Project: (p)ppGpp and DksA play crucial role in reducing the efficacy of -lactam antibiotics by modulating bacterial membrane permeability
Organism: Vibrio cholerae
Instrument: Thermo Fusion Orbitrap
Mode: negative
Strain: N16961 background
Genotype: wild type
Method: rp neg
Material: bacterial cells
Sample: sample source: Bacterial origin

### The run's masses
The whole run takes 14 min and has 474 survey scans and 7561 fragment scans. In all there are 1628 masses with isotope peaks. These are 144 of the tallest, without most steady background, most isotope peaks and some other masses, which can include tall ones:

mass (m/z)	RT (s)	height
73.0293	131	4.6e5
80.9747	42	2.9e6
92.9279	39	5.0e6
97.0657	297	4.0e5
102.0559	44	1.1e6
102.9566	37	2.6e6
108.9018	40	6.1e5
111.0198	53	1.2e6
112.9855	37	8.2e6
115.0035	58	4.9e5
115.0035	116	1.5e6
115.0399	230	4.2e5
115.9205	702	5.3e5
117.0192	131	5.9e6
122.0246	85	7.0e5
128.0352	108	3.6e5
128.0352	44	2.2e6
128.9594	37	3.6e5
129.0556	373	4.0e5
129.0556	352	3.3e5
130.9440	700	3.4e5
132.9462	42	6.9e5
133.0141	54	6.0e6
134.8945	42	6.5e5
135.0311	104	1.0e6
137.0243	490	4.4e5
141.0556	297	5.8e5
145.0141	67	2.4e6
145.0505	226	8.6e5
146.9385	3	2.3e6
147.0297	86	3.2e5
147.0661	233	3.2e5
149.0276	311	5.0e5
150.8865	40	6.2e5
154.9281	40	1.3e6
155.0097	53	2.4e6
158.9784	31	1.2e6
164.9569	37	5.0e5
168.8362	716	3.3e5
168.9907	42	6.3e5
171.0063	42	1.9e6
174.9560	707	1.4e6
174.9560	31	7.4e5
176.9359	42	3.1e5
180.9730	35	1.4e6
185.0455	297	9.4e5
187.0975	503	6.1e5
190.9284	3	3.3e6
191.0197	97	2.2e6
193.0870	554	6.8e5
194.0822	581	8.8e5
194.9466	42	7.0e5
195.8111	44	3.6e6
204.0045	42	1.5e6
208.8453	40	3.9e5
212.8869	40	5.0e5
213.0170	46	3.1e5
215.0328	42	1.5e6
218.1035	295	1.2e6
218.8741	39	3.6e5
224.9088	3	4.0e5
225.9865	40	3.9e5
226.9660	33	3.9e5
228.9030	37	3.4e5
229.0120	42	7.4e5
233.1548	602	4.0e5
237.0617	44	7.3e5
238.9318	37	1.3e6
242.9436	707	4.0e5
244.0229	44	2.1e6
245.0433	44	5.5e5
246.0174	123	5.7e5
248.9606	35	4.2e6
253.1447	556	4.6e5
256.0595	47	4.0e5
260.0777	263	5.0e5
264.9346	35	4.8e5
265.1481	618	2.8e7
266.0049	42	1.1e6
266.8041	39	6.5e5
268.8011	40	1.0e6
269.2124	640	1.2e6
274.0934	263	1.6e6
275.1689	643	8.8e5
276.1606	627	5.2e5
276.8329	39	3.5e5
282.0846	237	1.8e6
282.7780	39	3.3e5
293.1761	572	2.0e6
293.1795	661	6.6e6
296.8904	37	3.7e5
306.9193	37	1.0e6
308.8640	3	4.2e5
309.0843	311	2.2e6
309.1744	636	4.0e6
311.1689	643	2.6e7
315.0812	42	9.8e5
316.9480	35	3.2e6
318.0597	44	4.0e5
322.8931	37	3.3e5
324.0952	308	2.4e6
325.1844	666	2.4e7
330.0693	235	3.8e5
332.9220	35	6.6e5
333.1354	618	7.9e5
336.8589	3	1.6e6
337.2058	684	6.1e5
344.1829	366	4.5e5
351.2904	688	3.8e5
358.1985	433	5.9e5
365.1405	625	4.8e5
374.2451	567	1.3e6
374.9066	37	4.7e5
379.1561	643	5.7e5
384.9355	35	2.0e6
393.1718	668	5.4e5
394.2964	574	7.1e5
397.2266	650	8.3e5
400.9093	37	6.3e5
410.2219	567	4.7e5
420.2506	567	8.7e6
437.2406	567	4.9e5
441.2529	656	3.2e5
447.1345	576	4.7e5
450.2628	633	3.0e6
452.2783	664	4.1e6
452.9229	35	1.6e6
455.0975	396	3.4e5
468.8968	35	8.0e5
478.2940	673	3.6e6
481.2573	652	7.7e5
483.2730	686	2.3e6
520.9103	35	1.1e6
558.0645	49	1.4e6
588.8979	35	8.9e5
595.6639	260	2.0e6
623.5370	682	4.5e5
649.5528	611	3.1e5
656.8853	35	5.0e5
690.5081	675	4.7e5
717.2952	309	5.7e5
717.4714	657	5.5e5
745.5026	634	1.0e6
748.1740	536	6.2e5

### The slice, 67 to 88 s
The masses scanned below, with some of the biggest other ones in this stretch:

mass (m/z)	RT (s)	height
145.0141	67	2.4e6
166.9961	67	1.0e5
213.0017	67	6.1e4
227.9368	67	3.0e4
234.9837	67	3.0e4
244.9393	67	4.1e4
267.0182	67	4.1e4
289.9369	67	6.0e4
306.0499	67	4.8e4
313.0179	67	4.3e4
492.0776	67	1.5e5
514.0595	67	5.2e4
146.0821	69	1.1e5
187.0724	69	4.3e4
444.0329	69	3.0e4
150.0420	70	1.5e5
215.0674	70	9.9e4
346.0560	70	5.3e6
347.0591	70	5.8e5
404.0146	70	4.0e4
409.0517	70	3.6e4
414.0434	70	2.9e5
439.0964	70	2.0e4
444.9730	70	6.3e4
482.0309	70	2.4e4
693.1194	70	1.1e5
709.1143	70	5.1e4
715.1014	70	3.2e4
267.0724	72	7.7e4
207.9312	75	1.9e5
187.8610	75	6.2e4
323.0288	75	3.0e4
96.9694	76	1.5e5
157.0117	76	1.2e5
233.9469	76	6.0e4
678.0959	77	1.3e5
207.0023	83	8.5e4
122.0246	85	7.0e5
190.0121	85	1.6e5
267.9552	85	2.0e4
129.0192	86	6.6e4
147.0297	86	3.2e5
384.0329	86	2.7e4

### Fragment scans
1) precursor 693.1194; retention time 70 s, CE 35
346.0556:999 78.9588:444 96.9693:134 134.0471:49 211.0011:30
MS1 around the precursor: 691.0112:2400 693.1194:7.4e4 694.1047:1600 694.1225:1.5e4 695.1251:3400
Composition C20H27N10O14P2-; not identified further. Estimated probability 0.98. Likely class: Purine nucleotides.
Annotated peaks: 78.9588 O3P- | 96.9693 H2O4P- | 134.0471 C5H4N5-

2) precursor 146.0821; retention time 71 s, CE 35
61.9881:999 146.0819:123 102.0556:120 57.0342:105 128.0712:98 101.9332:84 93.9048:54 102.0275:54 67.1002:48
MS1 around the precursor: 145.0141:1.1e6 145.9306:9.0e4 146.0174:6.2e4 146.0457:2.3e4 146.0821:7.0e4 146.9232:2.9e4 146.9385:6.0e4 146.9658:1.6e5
Tentative composition C6H12NO3-. Estimated probability 0.85. The spectrum may be mixed.
Annotated peaks: 57.0342 C3H5O- loss of C3H7NO2 | 102.0556 C4H8NO2- loss of C2H4O | 128.0712 C6H10NO2- loss of H2O | 146.0819 precursor

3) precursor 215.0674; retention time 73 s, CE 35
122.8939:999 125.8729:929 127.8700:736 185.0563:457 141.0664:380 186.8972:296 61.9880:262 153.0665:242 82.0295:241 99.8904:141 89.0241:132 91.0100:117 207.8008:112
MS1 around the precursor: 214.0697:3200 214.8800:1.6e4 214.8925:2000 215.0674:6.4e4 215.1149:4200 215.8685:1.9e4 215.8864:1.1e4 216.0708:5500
Composition C8H11N2O5-; not identified further. Some main peaks are unassigned, so the spectrum may be mixed.

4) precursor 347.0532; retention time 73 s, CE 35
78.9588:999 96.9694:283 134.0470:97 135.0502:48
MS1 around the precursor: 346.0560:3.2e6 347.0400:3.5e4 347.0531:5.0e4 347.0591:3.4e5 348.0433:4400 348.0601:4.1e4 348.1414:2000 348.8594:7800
Reads as inorganic or metal-containing ion. Estimated probability 0.80. The spectrum may be mixed.

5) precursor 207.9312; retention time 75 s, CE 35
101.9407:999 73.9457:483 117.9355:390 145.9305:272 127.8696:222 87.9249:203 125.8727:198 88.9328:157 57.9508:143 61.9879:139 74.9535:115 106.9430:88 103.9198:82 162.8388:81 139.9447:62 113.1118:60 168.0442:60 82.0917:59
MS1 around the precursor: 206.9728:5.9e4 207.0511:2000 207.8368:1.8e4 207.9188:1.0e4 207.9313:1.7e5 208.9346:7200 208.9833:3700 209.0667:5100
Reads as inorganic or metal-containing ion. Estimated probability 0.80.

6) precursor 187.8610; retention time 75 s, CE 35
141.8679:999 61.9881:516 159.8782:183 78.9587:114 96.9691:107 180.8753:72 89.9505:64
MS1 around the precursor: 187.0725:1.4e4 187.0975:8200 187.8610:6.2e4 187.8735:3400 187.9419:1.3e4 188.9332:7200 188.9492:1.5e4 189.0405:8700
Reads as inorganic or metal-containing ion. Estimated probability 0.80.

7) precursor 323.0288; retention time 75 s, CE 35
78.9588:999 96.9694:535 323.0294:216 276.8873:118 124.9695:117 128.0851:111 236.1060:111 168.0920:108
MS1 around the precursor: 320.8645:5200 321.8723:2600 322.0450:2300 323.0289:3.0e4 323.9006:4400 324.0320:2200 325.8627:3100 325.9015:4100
Composition C9H12N2O9P-; not identified further. May be an in-source fragment. Estimated probability 0.95.
Annotated peaks: 78.9588 O3P- | 96.9694 H2O4P- | 323.0294 precursor

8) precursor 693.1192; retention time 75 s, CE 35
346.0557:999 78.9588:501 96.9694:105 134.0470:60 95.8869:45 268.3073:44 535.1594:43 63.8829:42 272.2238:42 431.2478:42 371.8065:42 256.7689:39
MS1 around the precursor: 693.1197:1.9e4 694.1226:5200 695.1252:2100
Composition C20H27N10O14P2-; not identified further. Estimated probability 0.98.
Annotated peaks: 78.9588 O3P- | 96.9694 H2O4P- | 134.0470 C5H4N5-

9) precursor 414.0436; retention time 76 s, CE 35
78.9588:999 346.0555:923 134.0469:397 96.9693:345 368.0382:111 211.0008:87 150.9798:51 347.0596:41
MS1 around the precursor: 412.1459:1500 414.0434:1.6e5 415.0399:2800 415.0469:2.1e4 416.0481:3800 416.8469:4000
Composition C11H14N5NaO9P-; not identified further. This ion alone may not settle the call. Estimated probability 0.91.
Annotated peaks: 78.9588 O3P- | 96.9693 H2O4P- | 150.9798 C3H4O5P- | 346.0555 C10H13N5O7P- loss of CHNaO2

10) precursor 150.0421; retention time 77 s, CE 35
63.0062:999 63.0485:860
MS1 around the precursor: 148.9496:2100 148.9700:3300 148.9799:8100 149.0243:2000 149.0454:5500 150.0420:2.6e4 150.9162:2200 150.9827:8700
Tentative composition C5H4N5O-. This scan alone may not settle the call.

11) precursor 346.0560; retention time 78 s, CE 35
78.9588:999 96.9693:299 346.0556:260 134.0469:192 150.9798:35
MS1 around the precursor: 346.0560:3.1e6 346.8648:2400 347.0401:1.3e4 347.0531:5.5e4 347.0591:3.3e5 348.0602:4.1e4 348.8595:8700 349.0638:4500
adenosine 5'-monophosphate, C10H14N5O7P, [M-H]-, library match (level 2). SMILES Nc1ncnc2c1ncn2C1OC(COP(=O)(O)O)C(O)C1O The spectrum does not separate it from 3'-AMP (Nc1ncnc2c1ncn2C1OC(CO)C(OP(=O)(O)O)C1O).
Annotated peaks: 78.9588 O3P- | 96.9693 H2O4P- | 134.0469 C5H4N5- | 150.9798 C3H4O5P- | 346.0556 precursor

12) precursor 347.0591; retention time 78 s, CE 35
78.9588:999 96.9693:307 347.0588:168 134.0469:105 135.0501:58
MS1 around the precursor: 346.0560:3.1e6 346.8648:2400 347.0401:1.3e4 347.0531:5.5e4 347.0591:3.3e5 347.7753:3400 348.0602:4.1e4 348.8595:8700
Likely adenosine 5'-monophosphate, Nc1ncnc2c1ncn2C1OC(COP(=O)(O)O)C(O)C1O (C10H14N5O7P, [M-H]-). What was isolated is the M+1 isotope of that ion. Estimated probability 0.80.

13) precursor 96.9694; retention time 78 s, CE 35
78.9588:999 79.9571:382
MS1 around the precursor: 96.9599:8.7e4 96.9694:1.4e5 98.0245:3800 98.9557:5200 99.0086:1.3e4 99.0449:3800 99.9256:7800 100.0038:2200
Reads as inorganic or metal-containing ion. Estimated probability 0.65.

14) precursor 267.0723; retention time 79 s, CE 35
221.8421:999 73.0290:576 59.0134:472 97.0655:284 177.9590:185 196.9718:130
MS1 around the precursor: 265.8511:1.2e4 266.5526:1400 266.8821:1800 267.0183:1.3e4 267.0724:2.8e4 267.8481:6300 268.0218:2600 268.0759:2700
Composition C9H15O9-; not identified further. This scan alone may not settle the call. Estimated probability 0.98.
Annotated peaks: 59.0134 C2H3O2- | 73.0290 C3H5O2- | 97.0655 C6H9O-

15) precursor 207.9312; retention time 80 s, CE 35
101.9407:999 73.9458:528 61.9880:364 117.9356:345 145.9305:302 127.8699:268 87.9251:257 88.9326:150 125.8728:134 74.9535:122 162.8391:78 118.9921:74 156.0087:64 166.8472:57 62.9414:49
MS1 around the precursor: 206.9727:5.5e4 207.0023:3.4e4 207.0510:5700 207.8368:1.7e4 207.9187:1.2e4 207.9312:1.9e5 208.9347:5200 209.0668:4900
Reads as inorganic or metal-containing ion. Estimated probability 0.80.

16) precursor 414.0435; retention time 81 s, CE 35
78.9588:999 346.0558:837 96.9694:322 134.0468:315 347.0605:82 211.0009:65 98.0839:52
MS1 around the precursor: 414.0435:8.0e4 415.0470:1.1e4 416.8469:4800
Elutes with scan 11, and together they fit one molecule, C10H14N5O7P, as [M-H]- there and [M-H+HCOONa]- here. So this ion is probably C11H14N5NaO9P-.
Annotated peaks: 78.9588 O3P- | 96.9694 H2O4P- | 346.0558 C10H13N5O7P- loss of CHNaO2

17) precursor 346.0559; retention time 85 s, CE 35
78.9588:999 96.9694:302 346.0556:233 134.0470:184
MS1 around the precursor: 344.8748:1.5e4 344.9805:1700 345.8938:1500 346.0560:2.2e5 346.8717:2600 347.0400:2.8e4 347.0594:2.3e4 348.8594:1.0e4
adenosine 5'-monophosphate, C10H14N5O7P, [M-H]-, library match (level 2). SMILES Nc1ncnc2c1ncn2C1OC(COP(=O)(O)O)C(O)C1O The isomer 2'-Deoxyguanosine 5'-monophosphate (Nc1nc(=O)c2ncn(C3CC(O)C(COP(=O)(O)O)O3)c2[nH]1) fits about as well.
Annotated peaks: 78.9588 O3P- | 96.9694 H2O4P- | 134.0470 C5H4N5- | 346.0556 precursor

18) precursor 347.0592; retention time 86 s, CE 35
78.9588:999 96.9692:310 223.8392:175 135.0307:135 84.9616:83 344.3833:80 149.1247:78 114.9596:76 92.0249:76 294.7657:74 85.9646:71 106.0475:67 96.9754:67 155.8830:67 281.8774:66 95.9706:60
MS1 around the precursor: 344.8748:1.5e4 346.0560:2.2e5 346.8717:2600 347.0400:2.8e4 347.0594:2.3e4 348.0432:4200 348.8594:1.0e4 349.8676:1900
Likely adenosine 5'-monophosphate, Nc1ncnc2c1ncn2C1OC(COP(=O)(O)O)C(O)C1O (C10H14N5O7P, [M-H]-). What was isolated is the M+1 isotope of that ion. Estimated probability 0.80. The spectrum may be mixed.

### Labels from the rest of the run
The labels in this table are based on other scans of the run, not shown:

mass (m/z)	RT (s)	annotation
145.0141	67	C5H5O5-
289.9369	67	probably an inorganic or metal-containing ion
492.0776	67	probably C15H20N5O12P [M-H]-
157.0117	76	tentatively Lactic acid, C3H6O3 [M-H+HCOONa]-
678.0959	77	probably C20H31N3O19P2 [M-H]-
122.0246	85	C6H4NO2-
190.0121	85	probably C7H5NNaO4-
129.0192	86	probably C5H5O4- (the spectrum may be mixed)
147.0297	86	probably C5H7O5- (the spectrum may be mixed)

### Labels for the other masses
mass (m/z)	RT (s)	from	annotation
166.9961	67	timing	probably [M+Na-2H]- of the molecule that gives 145.0141 (C5H6O5)
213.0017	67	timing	probably [M-H+HCOONa]- of the molecule that gives 145.0141 (C5H6O5)
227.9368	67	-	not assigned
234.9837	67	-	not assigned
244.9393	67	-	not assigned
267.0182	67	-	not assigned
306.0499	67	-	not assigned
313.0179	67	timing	probably [2M+Na-2H]- of the molecule that gives 145.0141 (C5H6O5)
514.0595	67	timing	probably [M+Na-2H]- of the molecule that gives 492.0776 (C15H20N5O12P)
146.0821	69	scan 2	tentatively C6H12NO3- (the spectrum may be mixed)
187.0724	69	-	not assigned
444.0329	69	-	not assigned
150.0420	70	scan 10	tentatively C5H4N5O-
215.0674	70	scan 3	probably C8H11N2O5- (the spectrum may be mixed)
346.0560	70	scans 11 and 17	putatively adenosine 5'-monophosphate or an isomer, C10H14N5O7P [M-H]-
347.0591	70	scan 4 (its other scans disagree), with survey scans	probably an isotope peak of 346.0560
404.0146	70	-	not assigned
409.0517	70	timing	probably [M+NO3]- of the molecule that gives 346.0560 (putatively adenosine 5'-monophosphate or an isomer)
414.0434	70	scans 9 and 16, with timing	probably [M-H+HCOONa]- of the molecule that gives 346.0560 (putatively adenosine 5'-monophosphate or an isomer)
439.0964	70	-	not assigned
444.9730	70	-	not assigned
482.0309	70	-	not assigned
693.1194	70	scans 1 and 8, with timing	probably [2M-H]- of the molecule that gives 346.0560 (putatively adenosine 5'-monophosphate or an isomer)
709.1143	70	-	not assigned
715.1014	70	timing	probably [2M+Na-2H]- of the molecule that gives 346.0560 (putatively adenosine 5'-monophosphate or an isomer)
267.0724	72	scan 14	probably C9H15O9-
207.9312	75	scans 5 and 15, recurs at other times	probably an inorganic or metal-containing ion (perhaps background, or a peak's tail)
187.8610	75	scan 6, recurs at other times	probably an inorganic or metal-containing ion (perhaps background, or a peak's tail)
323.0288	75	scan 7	C9H12N2O9P-
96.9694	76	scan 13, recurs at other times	probably an inorganic or metal-containing ion (perhaps background, or a peak's tail)
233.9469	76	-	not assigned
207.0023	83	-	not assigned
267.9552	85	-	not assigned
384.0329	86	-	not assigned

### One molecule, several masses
- At 67 s, 2 masses probably come from one molecule, C15H20N5O12P: 492.0776 [M-H]- and 514.0595 [M+Na-2H]-.
- At 67 s, 4 masses probably come from one molecule, C5H6O5: 145.0141 [M-H]-, 166.9961 [M+Na-2H]-, 213.0017 [M-H+HCOONa]- and 313.0179 [2M+Na-2H]-.
- At 70 s, 5 masses probably come from one molecule, putatively adenosine 5'-monophosphate or an isomer (C10H14N5O7P): 346.0560 [M-H]-, 409.0517 [M+NO3]-, 414.0434 [M-H+HCOONa]-, 693.1194 [2M-H]- and 715.1014 [2M+Na-2H]-.